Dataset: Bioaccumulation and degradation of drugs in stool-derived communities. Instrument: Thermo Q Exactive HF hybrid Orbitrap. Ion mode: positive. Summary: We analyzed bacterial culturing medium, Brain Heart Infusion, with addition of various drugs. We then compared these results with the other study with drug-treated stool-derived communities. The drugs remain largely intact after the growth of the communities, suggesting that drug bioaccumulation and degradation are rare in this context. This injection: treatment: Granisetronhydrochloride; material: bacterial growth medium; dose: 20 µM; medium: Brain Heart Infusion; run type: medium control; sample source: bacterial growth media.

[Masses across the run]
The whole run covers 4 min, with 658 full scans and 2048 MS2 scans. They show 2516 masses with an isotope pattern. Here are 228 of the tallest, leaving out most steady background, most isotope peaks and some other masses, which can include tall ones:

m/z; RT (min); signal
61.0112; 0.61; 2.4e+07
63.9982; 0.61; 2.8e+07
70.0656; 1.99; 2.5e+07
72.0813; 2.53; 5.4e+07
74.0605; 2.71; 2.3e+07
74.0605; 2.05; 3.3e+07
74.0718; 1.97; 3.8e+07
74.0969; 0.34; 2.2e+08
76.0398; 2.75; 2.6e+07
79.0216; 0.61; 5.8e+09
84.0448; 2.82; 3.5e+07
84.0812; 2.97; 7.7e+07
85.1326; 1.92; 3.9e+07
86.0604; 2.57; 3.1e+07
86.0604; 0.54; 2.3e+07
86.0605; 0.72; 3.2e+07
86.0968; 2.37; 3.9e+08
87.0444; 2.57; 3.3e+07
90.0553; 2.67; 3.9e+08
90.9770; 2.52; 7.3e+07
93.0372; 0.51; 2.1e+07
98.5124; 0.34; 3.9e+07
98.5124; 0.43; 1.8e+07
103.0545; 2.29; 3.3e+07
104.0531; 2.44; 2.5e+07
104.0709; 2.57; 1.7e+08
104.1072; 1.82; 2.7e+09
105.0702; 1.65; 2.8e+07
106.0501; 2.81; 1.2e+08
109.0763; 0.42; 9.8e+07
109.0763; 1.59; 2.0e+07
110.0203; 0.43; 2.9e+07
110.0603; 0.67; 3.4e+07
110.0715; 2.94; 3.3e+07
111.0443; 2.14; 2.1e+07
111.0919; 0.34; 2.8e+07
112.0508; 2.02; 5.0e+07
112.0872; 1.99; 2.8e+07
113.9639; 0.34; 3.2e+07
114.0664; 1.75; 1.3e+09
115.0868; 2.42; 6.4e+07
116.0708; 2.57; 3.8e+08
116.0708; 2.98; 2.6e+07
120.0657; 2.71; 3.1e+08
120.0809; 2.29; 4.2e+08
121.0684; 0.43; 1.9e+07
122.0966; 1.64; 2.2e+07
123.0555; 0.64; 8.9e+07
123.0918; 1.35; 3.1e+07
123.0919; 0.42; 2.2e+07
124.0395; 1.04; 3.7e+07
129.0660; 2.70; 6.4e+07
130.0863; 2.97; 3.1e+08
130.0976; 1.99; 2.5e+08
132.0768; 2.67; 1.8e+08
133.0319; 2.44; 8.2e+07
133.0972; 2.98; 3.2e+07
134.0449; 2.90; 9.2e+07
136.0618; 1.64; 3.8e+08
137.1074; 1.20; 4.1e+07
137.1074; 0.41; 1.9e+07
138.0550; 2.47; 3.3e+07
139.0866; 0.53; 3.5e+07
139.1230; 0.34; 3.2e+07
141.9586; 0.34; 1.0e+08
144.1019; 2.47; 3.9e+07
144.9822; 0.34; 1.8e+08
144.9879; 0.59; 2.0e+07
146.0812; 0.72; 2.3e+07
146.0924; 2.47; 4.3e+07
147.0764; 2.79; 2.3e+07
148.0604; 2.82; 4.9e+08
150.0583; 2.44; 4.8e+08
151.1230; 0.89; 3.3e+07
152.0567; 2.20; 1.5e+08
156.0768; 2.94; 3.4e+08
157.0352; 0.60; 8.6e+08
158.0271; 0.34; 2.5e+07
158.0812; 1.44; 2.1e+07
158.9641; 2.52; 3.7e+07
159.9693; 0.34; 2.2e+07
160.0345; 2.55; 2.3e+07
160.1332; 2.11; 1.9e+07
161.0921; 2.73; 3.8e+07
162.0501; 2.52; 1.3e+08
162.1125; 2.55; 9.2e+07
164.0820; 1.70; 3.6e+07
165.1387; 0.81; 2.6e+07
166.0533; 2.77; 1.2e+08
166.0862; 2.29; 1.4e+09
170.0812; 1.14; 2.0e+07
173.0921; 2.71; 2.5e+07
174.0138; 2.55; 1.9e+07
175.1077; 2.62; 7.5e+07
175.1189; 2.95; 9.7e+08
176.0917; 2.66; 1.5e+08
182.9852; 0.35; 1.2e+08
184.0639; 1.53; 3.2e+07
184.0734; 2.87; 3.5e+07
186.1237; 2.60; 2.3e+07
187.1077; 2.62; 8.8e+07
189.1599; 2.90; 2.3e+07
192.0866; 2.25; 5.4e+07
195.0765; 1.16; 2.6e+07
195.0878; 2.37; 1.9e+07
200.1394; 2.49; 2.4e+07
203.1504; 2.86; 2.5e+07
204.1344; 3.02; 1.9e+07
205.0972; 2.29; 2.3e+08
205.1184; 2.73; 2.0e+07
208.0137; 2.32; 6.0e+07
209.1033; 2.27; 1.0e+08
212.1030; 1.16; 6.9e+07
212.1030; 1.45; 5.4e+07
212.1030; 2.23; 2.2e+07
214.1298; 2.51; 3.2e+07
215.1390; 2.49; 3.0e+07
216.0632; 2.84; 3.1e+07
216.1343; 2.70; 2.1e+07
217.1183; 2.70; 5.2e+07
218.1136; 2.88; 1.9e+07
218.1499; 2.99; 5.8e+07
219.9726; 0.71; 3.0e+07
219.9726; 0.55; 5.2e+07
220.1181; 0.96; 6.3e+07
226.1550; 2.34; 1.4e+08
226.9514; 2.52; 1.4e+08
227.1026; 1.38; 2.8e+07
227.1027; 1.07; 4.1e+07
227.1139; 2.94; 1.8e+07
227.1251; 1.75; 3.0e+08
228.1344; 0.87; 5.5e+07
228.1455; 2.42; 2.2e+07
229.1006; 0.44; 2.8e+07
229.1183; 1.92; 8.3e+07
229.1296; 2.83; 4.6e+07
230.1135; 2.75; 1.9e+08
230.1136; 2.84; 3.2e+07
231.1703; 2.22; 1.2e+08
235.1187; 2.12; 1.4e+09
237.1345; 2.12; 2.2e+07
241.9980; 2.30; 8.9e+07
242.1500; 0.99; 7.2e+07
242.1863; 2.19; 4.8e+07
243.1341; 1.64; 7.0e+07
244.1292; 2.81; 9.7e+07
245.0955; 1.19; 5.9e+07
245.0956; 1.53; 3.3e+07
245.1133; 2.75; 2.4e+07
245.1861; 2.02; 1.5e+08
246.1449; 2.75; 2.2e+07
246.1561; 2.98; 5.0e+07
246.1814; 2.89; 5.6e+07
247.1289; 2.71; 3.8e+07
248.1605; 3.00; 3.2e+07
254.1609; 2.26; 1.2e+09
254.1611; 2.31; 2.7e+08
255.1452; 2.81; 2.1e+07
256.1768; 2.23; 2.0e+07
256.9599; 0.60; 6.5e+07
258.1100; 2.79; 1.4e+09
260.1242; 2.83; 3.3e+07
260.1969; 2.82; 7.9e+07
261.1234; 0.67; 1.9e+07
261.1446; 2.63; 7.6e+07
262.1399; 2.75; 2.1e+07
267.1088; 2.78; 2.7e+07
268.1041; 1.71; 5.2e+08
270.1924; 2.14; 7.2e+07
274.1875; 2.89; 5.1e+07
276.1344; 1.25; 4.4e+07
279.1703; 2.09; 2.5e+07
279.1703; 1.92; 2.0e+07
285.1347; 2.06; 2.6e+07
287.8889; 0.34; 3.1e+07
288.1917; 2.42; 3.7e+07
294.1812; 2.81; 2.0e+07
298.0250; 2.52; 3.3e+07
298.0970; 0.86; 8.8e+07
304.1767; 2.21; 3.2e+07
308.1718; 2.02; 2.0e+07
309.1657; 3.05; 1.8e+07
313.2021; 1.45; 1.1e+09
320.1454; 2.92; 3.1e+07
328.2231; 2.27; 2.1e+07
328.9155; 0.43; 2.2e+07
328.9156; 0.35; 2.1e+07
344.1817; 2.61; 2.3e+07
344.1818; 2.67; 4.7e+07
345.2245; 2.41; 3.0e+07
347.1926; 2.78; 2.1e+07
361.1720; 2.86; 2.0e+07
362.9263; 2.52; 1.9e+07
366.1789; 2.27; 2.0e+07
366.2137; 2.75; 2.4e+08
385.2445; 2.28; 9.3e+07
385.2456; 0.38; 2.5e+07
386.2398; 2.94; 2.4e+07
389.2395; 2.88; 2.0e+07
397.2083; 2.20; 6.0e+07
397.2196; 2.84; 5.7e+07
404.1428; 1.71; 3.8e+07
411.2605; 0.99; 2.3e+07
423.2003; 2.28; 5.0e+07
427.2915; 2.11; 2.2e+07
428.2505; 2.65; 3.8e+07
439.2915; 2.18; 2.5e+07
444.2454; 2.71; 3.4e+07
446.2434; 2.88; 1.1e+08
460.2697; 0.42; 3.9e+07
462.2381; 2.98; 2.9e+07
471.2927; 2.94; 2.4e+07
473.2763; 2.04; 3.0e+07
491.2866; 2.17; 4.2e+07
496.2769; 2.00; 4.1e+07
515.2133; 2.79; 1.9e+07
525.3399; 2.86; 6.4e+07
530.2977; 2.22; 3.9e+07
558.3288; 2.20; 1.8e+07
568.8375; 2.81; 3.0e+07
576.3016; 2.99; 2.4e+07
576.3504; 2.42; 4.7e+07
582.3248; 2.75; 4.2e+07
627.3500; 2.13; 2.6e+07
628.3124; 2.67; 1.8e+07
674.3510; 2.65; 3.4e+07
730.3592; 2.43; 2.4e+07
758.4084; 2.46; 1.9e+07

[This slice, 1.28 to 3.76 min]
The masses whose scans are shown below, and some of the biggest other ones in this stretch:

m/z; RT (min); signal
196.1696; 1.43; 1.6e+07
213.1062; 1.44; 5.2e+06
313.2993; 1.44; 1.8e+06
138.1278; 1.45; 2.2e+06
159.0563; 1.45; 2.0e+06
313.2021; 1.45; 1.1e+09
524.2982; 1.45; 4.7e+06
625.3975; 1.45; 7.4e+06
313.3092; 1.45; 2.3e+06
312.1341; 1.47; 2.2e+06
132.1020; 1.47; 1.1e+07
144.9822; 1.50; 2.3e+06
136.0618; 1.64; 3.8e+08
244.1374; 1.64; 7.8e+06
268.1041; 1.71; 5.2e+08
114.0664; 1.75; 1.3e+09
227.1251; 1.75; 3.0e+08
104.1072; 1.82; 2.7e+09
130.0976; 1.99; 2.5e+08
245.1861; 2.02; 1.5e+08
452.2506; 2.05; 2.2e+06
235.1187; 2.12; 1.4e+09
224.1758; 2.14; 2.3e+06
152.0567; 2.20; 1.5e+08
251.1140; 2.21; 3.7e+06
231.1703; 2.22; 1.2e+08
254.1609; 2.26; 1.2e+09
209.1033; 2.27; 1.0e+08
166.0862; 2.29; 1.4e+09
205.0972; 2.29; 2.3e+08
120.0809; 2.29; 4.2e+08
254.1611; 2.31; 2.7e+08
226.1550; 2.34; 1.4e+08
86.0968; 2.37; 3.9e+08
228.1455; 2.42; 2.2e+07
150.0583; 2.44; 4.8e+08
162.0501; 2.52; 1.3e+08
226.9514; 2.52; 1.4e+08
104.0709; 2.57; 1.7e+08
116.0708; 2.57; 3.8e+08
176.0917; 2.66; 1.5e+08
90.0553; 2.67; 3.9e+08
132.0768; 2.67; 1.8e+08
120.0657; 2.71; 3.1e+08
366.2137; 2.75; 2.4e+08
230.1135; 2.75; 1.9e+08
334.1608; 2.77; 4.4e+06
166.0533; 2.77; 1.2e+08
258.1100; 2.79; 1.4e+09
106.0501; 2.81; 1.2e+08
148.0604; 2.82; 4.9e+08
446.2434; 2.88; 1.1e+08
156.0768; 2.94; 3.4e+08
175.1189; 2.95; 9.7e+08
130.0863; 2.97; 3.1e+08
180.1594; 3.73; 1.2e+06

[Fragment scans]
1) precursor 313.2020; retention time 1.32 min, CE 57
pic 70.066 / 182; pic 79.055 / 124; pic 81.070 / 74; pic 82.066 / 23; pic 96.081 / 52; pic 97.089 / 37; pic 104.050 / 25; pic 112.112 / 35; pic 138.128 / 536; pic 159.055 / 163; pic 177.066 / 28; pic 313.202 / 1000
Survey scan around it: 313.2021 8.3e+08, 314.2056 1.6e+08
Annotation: [M+H]+, C18H24N4O, CN1C2CCCC1CC(NC(=O)c1nn(C)c3ccccc13)C2, Granisetron [level 2].
Peaks:
  313.202 precursor
  159.055 C9H7N2O+ from *C(=O)c1nn(C)c2ccccc12
  138.128 C9H16N+ from *C1CC2CCCC(C1)N2C
  112.112 C7H14N+
  104.050 C7H6N+
  96.081 C6H10N+
  82.066 C5H8N+
  81.070 C6H9+
  79.055 C6H7+
  70.066 C4H8N+

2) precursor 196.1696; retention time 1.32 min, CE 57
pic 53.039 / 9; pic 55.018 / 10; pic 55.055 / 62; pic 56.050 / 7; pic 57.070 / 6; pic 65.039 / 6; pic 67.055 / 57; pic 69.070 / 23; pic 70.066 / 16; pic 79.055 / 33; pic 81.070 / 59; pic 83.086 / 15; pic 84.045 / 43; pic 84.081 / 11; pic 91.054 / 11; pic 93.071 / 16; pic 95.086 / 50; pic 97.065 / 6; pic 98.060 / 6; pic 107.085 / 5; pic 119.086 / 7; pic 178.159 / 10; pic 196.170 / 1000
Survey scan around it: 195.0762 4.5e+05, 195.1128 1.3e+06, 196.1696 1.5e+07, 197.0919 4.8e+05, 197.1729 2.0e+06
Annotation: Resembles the [M+H]+ spectrum of N-Octyl-2-pyrrolidone (CCCCCCCCN1CCCC1=O, m/z 198.1852); the precursor differs by -H2. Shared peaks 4, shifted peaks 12. So [M+H]+ of C12H21NO. Probably two fewer hydrogens (one more ring or double bond); the site is not known. The formula is firmer than the structure.
Peaks:
  196.170 precursor
  119.086 C9H11+
  107.085 C8H11+ (loss of C4H11NO)
  98.060 C5H8NO+ (loss of C7H14)
  97.065 C6H9O+ (loss of C6H13N)
  95.086 C7H11+ (loss of C5H11NO)
  93.071 C7H9+ (loss of C5H13NO)
  91.054 C7H7+
  84.045 C4H6NO+ (loss of C8H16)
  83.086 C6H11+ (loss of C6H11NO)
  81.070 C6H9+ (loss of C6H13NO)
  79.055 C6H7+ (loss of C6H15NO)
  70.066 C4H8N+ (loss of C8H14O)
  69.070 C5H9+ (loss of C7H13NO)
  67.055 C5H7+ (loss of C7H15NO)
  65.039 C5H5+ (loss of C7H17NO)
  57.070 C4H9+ (loss of C8H13NO)
  55.055 C4H7+ (loss of C8H15NO)
  53.039 C4H5+ (loss of C8H17NO)

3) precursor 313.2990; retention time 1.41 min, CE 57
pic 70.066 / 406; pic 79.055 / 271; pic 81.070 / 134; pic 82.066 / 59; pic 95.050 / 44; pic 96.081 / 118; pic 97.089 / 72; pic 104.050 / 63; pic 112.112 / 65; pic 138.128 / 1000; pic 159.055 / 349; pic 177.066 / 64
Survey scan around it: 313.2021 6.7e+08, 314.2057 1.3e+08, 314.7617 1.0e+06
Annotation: Low-mass fragments fit 112.112 C7H14N+, 104.050 C7H6N+, 96.081 C6H10N+, 82.066 C5H8N+, 81.070 C6H9+, 79.055 C6H7+, 70.066 C4H8N+. Commonly read as 70.066 (proline immonium), though other structures fit.

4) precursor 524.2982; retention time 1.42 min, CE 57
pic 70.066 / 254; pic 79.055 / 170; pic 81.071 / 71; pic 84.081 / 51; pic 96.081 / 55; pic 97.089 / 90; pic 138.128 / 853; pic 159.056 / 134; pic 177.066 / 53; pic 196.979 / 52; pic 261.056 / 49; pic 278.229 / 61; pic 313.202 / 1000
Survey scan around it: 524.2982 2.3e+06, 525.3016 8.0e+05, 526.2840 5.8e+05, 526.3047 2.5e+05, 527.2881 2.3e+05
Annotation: Low-mass fragments fit 138.128 C9H16N+, 96.081 C6H10N+, 84.081 C5H10N+, 79.055 C6H7+, 70.066 C4H8N+. Commonly read as 70.066 (proline immonium), though other structures fit.

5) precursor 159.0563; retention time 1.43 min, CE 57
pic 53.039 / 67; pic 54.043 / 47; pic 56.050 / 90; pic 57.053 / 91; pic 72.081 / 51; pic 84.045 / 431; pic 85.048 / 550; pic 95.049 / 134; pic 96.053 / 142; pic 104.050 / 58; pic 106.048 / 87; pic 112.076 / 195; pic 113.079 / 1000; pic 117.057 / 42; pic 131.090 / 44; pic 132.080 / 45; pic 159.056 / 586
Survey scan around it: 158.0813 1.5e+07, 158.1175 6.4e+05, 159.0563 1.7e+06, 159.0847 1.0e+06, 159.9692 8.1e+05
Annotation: Low-mass fragments fit 104.050 C7H6N+, 95.049 C6H7O+, 53.039 C4H5+.

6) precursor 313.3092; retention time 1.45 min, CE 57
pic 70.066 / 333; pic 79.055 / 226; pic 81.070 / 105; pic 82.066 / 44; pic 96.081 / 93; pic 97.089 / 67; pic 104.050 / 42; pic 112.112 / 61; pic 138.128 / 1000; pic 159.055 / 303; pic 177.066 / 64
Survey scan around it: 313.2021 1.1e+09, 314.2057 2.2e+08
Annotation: Low-mass fragments fit 112.112 C7H14N+, 96.081 C6H10N+, 81.070 C6H9+, 79.055 C6H7+, 70.066 C4H8N+. Commonly read as 70.066 (proline immonium), though other structures fit. The spectrum may be mixed.

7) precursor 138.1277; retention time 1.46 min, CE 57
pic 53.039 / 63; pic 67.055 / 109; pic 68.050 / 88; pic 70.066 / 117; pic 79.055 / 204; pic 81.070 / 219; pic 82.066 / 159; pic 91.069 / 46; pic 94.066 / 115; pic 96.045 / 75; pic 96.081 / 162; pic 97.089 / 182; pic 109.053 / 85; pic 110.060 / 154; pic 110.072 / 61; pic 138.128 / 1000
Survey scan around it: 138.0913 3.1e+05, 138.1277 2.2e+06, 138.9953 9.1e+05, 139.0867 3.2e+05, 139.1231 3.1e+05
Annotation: Appears at about the same time as scan 1, whose fragments include this mass, so it may be a piece broken off in the ion source. Going by this scan only: Ion formula C9H16N+; adduct and structure open. (p = 0.95). Likely class: Organonitrogen compounds.
Peaks:
  138.128 precursor
  96.081 C6H10N+ (loss of C3H6)
  94.066 C6H8N+ (loss of C3H8)
  82.066 C5H8N+ (loss of C4H8)
  81.070 C6H9+ (loss of C3H7N)
  79.055 C6H7+ (loss of C3H9N)
  70.066 C4H8N+ (loss of C5H8)
  68.050 C4H6N+ (loss of C5H10)
  67.055 C5H7+ (loss of C4H9N)
  53.039 C4H5+ (loss of C5H11N)

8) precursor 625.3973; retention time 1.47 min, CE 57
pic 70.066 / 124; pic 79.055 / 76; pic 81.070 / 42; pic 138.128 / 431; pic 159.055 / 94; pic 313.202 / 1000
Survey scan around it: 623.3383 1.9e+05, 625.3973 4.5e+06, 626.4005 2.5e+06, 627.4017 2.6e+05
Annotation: Comes out with scan 1, and the two masses fit one molecule, C18H24N4O, as [M+H]+ there and [2M+H]+ here. C18H24N4O, seen as [2M+H]+; assigned to Granisetron, CN1C2CCCC1CC(NC(=O)c1nn(C)c3ccccc13)C2. This ion alone may not settle the call. (p = 0.93).
Peaks:
  313.202 C18H25N4O+
  159.055 C9H7N2O+ from *C(=O)c1nn(C)c2ccccc12
  138.128 C9H16N+ from *C1CC2CCCC(C1)N2C
  81.070 C6H9+
  79.055 C6H7+
  70.066 C4H8N+

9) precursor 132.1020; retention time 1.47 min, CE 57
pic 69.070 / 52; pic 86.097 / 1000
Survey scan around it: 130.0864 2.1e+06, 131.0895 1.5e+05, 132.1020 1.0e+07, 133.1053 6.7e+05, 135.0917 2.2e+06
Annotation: [M+H]+ of C6H13NO2; a weak lead is Isoleucine, CCC(C)C(N)C(=O)O or something close to it. (p = 0.53).
Candidates for C6H13NO2 [M+H]+, with the chance of each:
  Isoleucine, CCC(C)C(N)C(=O)O, p=26%
  Leucine, CC(C)CC(N)C(=O)O, p=9%
  Norleucine, CCCCC(N)C(=O)O, p=3%
  none of these, p=62%
Peaks:
  86.097 C5H12N+ (loss of CH2O2)
  69.070 C5H9+ (loss of CH5NO2)

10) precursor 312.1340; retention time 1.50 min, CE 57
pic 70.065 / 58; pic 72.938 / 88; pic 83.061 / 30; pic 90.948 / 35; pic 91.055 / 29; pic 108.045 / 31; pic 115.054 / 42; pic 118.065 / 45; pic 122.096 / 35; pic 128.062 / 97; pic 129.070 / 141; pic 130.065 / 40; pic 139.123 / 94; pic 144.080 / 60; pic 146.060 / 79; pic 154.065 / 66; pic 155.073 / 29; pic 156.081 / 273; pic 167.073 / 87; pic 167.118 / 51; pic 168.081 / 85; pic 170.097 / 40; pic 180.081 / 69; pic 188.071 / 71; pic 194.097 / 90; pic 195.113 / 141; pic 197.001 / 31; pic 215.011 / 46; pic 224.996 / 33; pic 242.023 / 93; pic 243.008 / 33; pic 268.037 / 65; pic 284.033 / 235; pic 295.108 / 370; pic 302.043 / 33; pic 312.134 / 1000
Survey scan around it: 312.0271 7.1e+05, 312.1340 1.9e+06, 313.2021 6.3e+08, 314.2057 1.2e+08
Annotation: Best ion formula, uncertain: C17H18N3O3+. The call may need more than this one scan. (p = 0.71) The spectrum may be mixed.
Peaks:
  312.134 precursor
  295.108 C17H15N2O3+ (loss of NH3)
  194.097 C14H12N+ (loss of C3H6N2O3)
  188.071 C11H10NO2+ (loss of C6H8N2O)
  180.081 C13H10N+ (loss of C4H8N2O3)
  170.097 C12H12N+ (loss of C5H6N2O3)
  168.081 C12H10N+ (loss of C5H8N2O3)
  167.073 C12H9N+•
  156.081 C11H10N+ (loss of C6H8N2O3)
  154.065 C11H8N+ (loss of C6H10N2O3)
  146.060 C9H8NO+ (loss of C8H10N2O2)
  144.080 C10H10N+ (loss of C7H8N2O3)
  130.065 C9H8N+ (loss of C8H10N2O3)
  129.070 C10H9+ (loss of C7H9N3O3)
  128.062 C10H8+•
  122.096 C8H12N+ (loss of C9H6N2O3)
  118.065 C8H8N+ (loss of C9H10N2O3)
  115.054 C9H7+ (loss of C8H11N3O3)
  108.045 C6H6NO+
  91.055 C7H7+
  83.061 C4H7N2+
  70.065 C4H8N+

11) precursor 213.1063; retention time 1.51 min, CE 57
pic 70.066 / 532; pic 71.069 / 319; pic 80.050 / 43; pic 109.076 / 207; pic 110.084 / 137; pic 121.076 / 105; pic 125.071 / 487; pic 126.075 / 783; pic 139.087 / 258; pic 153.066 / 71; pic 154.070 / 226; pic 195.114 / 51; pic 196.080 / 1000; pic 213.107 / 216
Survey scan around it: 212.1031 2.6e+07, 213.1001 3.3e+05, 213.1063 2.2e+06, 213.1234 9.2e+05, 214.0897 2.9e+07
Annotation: Ion formula C9H14N3O3+; adduct and structure open. The selected precursor is its M+1 isotope peak.

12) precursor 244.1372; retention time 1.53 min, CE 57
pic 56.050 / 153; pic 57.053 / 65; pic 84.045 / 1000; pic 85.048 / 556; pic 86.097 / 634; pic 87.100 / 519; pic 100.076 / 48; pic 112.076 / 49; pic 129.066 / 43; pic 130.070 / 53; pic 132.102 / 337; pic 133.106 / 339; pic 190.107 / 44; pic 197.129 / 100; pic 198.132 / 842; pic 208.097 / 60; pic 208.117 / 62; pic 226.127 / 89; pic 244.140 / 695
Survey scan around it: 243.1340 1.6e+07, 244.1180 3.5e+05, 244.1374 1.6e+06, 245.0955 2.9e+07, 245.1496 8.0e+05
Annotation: Ion formula C11H19N2O4+; adduct and structure open. The selected precursor is its M+1 isotope peak.

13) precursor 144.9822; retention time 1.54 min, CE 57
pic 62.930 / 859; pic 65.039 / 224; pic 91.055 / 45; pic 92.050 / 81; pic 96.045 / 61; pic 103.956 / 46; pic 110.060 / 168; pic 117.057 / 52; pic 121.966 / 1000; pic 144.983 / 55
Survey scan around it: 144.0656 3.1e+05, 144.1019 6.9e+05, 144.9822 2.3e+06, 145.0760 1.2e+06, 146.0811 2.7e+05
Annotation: Likely inorganic or metal-containing ion. A better scan would help confirm this. (p = 0.78)

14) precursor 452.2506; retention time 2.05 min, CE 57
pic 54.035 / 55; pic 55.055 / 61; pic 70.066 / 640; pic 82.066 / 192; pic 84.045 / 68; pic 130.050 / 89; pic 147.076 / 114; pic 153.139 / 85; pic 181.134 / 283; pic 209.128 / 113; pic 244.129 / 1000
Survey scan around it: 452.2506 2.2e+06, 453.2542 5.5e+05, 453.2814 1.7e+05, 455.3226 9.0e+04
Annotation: Ion formula C21H34N5O6+; adduct and structure open. (p = 0.94).
Peaks:
  244.129 C10H18N3O4+
  209.128 C11H17N2O2+
  181.134 C10H17N2O+
  153.139 C9H17N2+
  147.076 C5H11N2O3+
  130.050 C5H8NO3+
  84.045 C4H6NO+
  82.066 C5H8N+
  70.066 C4H8N+
  55.055 C4H7+
  54.035 C3H4N+

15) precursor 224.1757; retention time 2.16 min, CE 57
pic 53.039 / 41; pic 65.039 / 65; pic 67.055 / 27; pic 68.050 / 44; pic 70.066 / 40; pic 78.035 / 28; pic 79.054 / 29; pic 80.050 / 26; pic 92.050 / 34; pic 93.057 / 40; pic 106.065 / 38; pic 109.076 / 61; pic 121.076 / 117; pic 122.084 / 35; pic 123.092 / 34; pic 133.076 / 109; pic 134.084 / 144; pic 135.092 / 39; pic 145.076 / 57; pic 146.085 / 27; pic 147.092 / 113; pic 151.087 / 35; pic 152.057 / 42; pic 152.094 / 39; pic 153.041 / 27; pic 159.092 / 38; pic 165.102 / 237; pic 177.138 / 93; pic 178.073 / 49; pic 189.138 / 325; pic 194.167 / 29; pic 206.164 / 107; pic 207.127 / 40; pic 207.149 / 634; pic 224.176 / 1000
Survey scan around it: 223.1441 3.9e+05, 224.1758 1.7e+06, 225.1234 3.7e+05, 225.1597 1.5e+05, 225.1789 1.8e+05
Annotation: Likely formula C12H21N3O ([M+H]+, ion C12H22N3O+). (p = 0.83).
Peaks:
  224.176 precursor
  207.149 C12H19N2O+ (loss of NH3)
  189.138 C12H17N2+ (loss of H2O + NH3)
  177.138 C11H17N2+ (loss of CH5NO)
  165.102 C9H13N2O+ (loss of C3H9N)
  151.087 C8H11N2O+ (loss of C4H11N)
  147.092 C9H11N2+
  135.092 C8H11N2+ (loss of C4H11NO)
  134.084 C8H10N2+•
  123.092 C7H11N2+ (loss of C5H11NO)
  121.076 C7H9N2+ (loss of C5H13NO)
  109.076 C6H9N2+ (loss of C6H13NO)
  106.065 C7H8N+ (loss of C5H14N2O)
  92.050 C6H6N+ (loss of C6H16N2O)
  80.050 C5H6N+ (loss of C7H16N2O)
  79.054 C6H7+ (loss of C6H15N3O)
  78.035 C5H4N+ (loss of C7H18N2O)
  70.066 C4H8N+ (loss of C8H14N2O)
  68.050 C4H6N+ (loss of C8H16N2O)
  67.055 C5H7+ (loss of C7H15N3O)
  65.039 C5H5+ (loss of C7H17N3O)
  53.039 C4H5+ (loss of C8H17N3O)

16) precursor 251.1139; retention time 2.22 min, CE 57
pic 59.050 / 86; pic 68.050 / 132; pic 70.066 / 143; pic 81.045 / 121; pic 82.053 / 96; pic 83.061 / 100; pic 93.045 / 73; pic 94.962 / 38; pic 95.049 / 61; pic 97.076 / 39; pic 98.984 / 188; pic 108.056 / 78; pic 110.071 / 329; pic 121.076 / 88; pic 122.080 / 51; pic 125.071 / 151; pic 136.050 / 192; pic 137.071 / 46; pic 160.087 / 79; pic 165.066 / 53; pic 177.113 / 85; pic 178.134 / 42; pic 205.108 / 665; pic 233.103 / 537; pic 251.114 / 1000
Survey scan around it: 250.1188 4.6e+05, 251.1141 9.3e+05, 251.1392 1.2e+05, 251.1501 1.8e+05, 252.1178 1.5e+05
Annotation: Likely formula C11H14N4O3 ([M+H]+, ion C11H15N4O3+). (p = 0.96).
Peaks:
  251.114 precursor
  233.103 C11H13N4O2+ (loss of H2O)
  205.108 C10H13N4O+ (loss of CH2O2)
  165.066 C8H9N2O2+ (loss of C3H6N2O)
  160.087 C9H10N3+ (loss of C2H5NO3)
  137.071 C7H9N2O+ (loss of C4H6N2O2)
  136.050 C6H6N3O+ (loss of C5H9NO2)
  125.071 C6H9N2O+ (loss of C5H6N2O2)
  121.076 C7H9N2+ (loss of C4H6N2O3)
  110.071 C5H8N3+ (loss of C6H7NO3)
  108.056 C5H6N3+ (loss of C6H9NO3)
  97.076 C5H9N2+ (loss of C6H6N2O3)
  95.049 C6H7O+ (loss of C5H8N4O2)
  93.045 C5H5N2+ (loss of C6H10N2O3)
  83.061 C4H7N2+ (loss of C7H8N2O3)
  81.045 C4H5N2+ (loss of C7H10N2O3)
  70.066 C4H8N+ (loss of C7H7N3O3)
  68.050 C4H6N+ (loss of C7H9N3O3)
  59.050 C3H7O+ (loss of C8H8N4O2)

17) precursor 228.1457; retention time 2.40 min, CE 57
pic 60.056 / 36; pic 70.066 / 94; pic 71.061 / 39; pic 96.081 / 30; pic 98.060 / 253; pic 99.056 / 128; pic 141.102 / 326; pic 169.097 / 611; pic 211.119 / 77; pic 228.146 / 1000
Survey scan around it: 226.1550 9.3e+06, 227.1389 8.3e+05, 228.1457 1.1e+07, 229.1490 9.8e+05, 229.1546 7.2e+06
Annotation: Ion formula C9H18N5O2+; adduct and structure open. (p = 1.00).
Peaks:
  228.146 precursor
  211.119 C9H15N4O2+ (loss of NH3)
  169.097 C8H13N2O2+ (loss of CH5N3)
  141.102 C7H13N2O+ (loss of C2H5N3O)
  99.056 C4H7N2O+ (loss of C5H11N3O)
  98.060 C5H8NO+ (loss of C4H10N4O)
  96.081 C6H10N+ (loss of C3H8N4O2)
  71.061 C3H7N2+ (loss of C6H11N3O2)
  70.066 C4H8N+ (loss of C5H10N4O2)

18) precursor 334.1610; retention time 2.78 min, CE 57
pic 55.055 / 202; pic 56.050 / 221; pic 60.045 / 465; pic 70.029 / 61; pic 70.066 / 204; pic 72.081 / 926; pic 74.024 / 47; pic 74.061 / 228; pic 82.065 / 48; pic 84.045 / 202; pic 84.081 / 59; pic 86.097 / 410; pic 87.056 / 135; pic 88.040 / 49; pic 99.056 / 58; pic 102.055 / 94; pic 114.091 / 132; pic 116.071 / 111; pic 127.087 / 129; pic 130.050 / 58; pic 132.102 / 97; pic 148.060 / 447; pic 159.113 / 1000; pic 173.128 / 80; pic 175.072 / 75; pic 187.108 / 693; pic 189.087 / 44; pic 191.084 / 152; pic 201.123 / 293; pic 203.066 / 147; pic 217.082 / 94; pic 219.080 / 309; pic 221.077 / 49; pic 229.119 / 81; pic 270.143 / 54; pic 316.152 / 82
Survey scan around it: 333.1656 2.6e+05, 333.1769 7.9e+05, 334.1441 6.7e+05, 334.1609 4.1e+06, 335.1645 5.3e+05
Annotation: Likely formula C13H23N3O7 ([M+H]+, ion C13H24N3O7+). (p = 0.99).
Candidates for C13H23N3O7 [M+H]+, with the chance of each:
  Val-Ser-Glu, CC(C)C(N)C(=O)NC(CO)C(=O)NC(CCC(=O)O)C(=O)O, p=44%
  none of these, p=56%
Peaks:
  316.152 C13H22N3O6+ (loss of H2O)
  229.119 C10H17N2O4+ (loss of C3H7NO3)
  221.077 C7H13N2O6+ (loss of C6H11NO)
  217.082 C8H13N2O5+ (loss of C5H11NO2)
  203.066 C7H11N2O5+ (loss of C6H13NO2)
  201.123 C9H17N2O3+ (loss of C4H7NO4)
  189.087 C7H13N2O4+ (loss of C6H11NO3)
  187.108 C8H15N2O3+ (loss of C5H9NO4)
  175.072 C6H11N2O4+ (loss of C7H13NO3)
  173.128 C8H17N2O2+ (loss of C5H7NO5)
  159.113 C7H15N2O2+ (loss of C6H9NO5)
  148.060 C5H10NO4+ (loss of C8H14N2O3)
  132.102 C6H14NO2+
  130.050 C5H8NO3+
  127.087 C6H11N2O+
  116.071 C5H10NO2+
  114.091 C6H12NO+
  102.055 C4H8NO2+
  99.056 C4H7N2O+
  88.040 C3H6NO2+
  87.056 C3H7N2O+
  86.097 C5H12N+
  84.081 C5H10N+
  84.045 C4H6NO+
  82.065 C5H8N+
  74.061 C3H8NO+
  74.024 C2H4NO2+
  72.081 C4H10N+
  70.066 C4H8N+
  70.029 C3H4NO+
  60.045 C2H6NO+
  56.050 C3H6N+
  55.055 C4H7+

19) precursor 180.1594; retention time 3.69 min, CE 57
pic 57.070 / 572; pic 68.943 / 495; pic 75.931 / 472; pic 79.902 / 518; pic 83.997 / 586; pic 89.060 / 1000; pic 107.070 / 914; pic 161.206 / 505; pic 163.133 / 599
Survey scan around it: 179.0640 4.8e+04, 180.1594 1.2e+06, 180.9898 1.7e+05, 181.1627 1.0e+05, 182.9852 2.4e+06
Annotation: Ion formula C8H22NO3+; adduct and structure open. (p = 0.99).
Peaks:
  163.133 C8H19O3+ (loss of NH3)
  107.070 C4H11O3+ (loss of C4H11N)
  89.060 C4H9O2+
  57.070 C4H9+

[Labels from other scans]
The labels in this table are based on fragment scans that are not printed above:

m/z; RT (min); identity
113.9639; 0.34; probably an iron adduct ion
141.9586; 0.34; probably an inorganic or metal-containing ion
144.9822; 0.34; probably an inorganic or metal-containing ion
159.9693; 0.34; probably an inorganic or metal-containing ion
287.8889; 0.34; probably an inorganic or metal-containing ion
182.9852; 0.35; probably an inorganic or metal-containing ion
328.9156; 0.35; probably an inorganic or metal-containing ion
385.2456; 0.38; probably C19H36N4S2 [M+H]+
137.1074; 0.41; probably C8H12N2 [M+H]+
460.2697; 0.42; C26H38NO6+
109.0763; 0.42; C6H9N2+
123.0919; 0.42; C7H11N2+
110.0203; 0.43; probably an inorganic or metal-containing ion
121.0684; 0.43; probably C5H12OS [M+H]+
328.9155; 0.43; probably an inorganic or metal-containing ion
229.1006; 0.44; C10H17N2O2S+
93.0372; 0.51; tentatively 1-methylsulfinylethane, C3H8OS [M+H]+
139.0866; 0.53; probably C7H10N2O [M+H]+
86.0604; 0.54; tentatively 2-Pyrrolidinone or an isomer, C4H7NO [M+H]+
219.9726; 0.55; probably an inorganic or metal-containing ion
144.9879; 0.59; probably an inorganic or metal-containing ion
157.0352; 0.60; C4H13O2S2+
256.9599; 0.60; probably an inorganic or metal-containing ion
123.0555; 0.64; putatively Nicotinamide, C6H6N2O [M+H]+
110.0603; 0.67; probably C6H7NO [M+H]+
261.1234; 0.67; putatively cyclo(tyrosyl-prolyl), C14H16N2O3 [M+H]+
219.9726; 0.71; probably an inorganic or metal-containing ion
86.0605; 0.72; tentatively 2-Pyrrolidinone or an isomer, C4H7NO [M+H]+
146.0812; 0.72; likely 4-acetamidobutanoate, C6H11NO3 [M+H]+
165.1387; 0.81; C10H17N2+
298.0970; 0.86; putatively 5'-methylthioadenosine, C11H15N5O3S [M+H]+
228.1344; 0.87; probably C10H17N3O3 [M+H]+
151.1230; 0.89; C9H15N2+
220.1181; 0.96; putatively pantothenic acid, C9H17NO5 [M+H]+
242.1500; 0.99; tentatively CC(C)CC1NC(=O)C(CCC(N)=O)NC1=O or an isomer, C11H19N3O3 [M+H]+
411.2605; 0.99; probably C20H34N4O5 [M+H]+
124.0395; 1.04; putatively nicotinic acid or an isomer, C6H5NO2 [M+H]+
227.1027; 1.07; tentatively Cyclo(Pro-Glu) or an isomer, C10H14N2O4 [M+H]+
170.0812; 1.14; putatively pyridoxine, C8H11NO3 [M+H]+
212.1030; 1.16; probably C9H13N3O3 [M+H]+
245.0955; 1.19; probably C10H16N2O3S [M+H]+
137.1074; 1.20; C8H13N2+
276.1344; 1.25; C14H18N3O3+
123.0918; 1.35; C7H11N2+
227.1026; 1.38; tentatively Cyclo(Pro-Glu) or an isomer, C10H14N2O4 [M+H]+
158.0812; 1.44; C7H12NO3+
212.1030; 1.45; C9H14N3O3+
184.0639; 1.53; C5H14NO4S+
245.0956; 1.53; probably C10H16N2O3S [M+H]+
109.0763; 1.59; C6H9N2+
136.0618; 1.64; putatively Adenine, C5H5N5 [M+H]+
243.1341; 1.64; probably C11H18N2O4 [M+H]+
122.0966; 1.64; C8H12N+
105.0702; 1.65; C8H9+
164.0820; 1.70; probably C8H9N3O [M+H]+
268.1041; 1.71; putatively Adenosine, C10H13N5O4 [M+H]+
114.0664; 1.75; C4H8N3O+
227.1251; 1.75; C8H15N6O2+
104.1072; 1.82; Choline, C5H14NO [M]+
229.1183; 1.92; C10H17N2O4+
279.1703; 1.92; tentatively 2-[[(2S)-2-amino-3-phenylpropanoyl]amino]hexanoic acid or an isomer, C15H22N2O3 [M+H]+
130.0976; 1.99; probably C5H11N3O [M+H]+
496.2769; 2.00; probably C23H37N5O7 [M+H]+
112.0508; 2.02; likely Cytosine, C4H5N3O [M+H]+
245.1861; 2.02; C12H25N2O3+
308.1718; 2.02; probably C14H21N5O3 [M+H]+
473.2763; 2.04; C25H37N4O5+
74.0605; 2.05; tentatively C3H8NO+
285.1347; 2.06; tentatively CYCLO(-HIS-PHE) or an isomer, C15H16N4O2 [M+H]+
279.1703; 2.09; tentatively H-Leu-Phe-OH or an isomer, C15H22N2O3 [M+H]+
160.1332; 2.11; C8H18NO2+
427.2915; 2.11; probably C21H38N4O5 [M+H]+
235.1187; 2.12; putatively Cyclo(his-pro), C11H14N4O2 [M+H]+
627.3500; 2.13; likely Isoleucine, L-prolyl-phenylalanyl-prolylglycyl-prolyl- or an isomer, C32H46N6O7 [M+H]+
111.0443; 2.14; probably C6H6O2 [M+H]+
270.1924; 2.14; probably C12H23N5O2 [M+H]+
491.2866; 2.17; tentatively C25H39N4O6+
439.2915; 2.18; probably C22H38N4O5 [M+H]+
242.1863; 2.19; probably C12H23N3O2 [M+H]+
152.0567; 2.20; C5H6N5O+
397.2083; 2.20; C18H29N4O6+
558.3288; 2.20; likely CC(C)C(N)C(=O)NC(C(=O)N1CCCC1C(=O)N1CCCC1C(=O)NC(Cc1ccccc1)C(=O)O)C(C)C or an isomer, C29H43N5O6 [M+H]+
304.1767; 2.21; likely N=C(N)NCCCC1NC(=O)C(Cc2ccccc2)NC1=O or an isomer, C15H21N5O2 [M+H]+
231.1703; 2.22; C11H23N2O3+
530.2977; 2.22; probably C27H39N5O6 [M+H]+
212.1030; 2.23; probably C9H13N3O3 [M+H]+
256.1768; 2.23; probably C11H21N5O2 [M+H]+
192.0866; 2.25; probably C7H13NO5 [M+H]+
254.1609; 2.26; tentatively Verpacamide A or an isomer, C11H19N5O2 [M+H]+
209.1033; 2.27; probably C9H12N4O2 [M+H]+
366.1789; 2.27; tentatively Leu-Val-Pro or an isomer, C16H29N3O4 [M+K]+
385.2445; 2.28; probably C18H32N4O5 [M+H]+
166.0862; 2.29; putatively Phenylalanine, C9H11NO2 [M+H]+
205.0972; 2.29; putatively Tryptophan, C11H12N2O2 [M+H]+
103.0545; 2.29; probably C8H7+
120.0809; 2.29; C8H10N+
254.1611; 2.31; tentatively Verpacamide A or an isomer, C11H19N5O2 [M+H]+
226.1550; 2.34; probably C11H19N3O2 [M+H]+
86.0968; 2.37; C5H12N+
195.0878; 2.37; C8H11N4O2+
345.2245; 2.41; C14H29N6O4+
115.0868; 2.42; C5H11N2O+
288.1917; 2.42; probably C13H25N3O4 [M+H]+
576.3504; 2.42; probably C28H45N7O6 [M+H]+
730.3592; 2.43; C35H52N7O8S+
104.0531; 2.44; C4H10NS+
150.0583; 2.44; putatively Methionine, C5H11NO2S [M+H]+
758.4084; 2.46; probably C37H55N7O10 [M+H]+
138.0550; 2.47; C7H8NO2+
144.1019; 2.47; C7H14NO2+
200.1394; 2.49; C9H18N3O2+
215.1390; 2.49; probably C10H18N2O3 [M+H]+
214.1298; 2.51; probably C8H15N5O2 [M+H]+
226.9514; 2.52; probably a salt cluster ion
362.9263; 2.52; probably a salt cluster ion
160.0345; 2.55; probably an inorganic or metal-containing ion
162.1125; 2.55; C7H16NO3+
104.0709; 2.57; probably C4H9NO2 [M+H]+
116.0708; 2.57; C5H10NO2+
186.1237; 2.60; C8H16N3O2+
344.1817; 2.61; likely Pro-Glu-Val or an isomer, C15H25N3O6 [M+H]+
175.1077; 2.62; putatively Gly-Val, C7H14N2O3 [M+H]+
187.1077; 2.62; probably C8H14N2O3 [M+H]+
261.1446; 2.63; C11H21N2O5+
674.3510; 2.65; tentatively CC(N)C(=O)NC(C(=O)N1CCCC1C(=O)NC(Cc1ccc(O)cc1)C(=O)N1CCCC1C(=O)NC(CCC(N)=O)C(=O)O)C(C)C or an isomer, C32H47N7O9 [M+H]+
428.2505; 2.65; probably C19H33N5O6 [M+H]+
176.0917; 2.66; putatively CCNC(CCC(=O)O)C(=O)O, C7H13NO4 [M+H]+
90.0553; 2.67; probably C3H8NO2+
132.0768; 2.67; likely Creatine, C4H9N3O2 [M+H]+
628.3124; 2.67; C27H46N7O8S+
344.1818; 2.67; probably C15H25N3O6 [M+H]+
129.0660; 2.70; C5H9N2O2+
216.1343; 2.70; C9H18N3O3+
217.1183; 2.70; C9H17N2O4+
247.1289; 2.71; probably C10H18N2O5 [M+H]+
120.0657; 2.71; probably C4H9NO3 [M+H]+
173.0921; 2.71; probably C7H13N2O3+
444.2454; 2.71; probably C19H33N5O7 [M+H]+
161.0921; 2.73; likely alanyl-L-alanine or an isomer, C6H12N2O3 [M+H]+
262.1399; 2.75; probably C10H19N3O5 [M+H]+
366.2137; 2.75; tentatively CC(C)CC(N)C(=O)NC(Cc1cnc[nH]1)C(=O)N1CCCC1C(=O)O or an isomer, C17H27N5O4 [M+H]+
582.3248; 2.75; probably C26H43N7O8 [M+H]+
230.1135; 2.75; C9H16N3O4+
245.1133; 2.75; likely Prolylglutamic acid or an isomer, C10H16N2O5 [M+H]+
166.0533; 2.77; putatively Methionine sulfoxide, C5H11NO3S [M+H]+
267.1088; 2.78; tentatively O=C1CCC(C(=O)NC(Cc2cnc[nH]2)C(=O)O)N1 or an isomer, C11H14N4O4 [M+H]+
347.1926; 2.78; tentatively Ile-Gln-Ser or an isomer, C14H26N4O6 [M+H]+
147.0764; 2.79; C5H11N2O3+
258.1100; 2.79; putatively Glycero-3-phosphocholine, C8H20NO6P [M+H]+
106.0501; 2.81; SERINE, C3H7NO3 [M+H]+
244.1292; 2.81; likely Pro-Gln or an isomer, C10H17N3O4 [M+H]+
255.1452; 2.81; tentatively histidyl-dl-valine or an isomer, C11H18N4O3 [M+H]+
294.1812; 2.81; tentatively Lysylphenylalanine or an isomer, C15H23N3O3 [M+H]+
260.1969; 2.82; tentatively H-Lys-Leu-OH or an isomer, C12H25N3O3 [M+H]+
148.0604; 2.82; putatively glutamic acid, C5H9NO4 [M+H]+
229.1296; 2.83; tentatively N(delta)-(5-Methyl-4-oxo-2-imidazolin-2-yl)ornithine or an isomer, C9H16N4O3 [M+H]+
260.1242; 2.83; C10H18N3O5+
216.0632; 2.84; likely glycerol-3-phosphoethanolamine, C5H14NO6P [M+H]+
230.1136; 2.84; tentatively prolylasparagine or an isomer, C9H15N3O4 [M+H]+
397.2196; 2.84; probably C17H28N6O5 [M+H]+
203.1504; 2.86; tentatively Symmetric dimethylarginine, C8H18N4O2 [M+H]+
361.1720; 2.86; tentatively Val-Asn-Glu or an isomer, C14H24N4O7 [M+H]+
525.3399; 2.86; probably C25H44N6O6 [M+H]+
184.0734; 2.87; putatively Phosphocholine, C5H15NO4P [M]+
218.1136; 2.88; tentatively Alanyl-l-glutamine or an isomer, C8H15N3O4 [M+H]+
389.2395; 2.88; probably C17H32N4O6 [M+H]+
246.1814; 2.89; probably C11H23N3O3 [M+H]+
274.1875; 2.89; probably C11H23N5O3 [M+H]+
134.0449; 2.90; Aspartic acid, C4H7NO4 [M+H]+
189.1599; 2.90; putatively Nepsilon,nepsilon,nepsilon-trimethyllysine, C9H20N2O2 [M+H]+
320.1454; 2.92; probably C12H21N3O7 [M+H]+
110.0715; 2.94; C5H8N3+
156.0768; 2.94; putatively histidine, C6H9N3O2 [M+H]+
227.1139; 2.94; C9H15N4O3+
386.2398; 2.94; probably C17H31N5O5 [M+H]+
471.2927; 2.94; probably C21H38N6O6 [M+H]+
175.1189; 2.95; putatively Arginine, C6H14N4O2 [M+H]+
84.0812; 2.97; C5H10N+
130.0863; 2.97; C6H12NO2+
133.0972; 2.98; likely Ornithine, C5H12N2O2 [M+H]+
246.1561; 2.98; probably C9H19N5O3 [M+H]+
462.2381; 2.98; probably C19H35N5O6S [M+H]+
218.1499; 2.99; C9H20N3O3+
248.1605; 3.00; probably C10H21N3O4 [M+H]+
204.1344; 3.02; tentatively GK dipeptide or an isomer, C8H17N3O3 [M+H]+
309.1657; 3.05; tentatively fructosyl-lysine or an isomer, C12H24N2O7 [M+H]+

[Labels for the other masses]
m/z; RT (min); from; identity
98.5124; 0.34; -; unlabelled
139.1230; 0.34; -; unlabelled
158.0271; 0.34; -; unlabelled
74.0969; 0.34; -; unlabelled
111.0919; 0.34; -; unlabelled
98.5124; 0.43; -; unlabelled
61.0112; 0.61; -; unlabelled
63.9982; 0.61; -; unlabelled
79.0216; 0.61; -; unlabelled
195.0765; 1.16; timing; probably [M+H-NH3]+ of the molecule that gives 212.1030 (C9H13N3O3)
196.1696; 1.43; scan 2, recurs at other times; probably C12H21NO [M+H]+ (perhaps background, or a peak's tail)
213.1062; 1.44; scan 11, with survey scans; probably an isotope peak of 212.1030
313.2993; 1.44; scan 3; unlabelled
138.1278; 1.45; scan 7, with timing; C9H16N+, probably an in-source fragment of the molecule that gives 313.2021 (putatively Granisetron)
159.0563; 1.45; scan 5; unlabelled
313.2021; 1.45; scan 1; putatively Granisetron, C18H24N4O [M+H]+
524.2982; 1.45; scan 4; unlabelled
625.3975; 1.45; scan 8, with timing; probably [2M+H]+ of the molecule that gives 313.2021 (putatively Granisetron)
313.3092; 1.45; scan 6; unlabelled
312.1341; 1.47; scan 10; tentatively C17H18N3O3+ (the spectrum may be mixed)
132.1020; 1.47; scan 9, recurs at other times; tentatively Isoleucine or an isomer, C6H13NO2 [M+H]+ (perhaps background, or a peak's tail)
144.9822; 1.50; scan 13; probably an inorganic or metal-containing ion
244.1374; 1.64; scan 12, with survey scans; probably an isotope peak of 243.1341
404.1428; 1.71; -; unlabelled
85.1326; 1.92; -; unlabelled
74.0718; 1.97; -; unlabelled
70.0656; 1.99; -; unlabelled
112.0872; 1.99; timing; probably [M+H-H2O]+ of the molecule that gives 130.0976 (C5H11N3O)
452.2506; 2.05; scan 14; C21H34N5O6+
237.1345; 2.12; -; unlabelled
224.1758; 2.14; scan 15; probably C12H21N3O [M+H]+
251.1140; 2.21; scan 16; probably C11H14N4O3 [M+H]+
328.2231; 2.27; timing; probably [M+H]+ of the molecule that gives 366.1789 (tentatively Leu-Val-Pro or an isomer)
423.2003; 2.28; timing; probably [M+K]+ of the molecule that gives 385.2445 (C18H32N4O5)
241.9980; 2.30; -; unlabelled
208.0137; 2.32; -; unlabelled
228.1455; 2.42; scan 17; C9H18N5O2+
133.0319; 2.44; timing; probably [M+H-NH3]+ of the molecule that gives 150.0583 (putatively Methionine)
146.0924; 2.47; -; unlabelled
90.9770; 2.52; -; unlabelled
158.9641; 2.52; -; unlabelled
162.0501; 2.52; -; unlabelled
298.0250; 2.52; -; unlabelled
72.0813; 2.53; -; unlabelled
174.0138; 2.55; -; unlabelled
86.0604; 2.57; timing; probably [M+H-H2O]+ of the molecule that gives 104.0709 (C4H9NO2)
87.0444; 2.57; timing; probably [M+H-NH3]+ of the molecule that gives 104.0709 (C4H9NO2)
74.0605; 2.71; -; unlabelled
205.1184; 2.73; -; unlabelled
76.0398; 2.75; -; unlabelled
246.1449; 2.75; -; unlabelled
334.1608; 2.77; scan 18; probably C13H23N3O7 [M+H]+
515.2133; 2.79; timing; probably [2M+H]+ of the molecule that gives 258.1100 (putatively Glycero-3-phosphocholine)
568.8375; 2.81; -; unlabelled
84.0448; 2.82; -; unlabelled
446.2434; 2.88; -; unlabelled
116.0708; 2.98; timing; probably [M+H-NH3]+ of the molecule that gives 133.0972 (likely Ornithine)
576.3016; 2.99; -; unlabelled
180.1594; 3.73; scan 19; C8H22NO3+

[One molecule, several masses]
- At 1.16 min, 2 masses probably come from one molecule, C9H13N3O3: 212.1030 [M+H]+ and 195.0765 [M+H-NH3]+.
- At 1.45 min, 3 masses probably come from one molecule, putatively Granisetron (C18H24N4O): 313.2021 [M+H]+, 625.3975 [2M+H]+ and 138.1278 fragment.
- At 1.99 min, 2 masses probably come from one molecule, C5H11N3O: 130.0976 [M+H]+ and 112.0872 [M+H-H2O]+.
- At 2.27 min, 2 masses probably come from one molecule, tentatively Leu-Val-Pro or an isomer (C16H29N3O4): 366.1789 [M+K]+ and 328.2231 [M+H]+.
- At 2.28 min, 2 masses probably come from one molecule, C18H32N4O5: 385.2445 [M+H]+ and 423.2003 [M+K]+.
- At 2.44 min, 2 masses probably come from one molecule, putatively Methionine (C5H11NO2S): 150.0583 [M+H]+ and 133.0319 [M+H-NH3]+.
- At 2.57 min, 3 masses probably come from one molecule, C4H9NO2: 104.0709 [M+H]+, 86.0604 [M+H-H2O]+ and 87.0444 [M+H-NH3]+.
- At 2.79 min, 2 masses probably come from one molecule, putatively Glycero-3-phosphocholine (C8H20NO6P): 258.1100 [M+H]+ and 515.2133 [2M+H]+.
- At 2.98 min, 2 masses probably come from one molecule, likely Ornithine (C5H12N2O2): 133.0972 [M+H]+ and 116.0708 [M+H-NH3]+.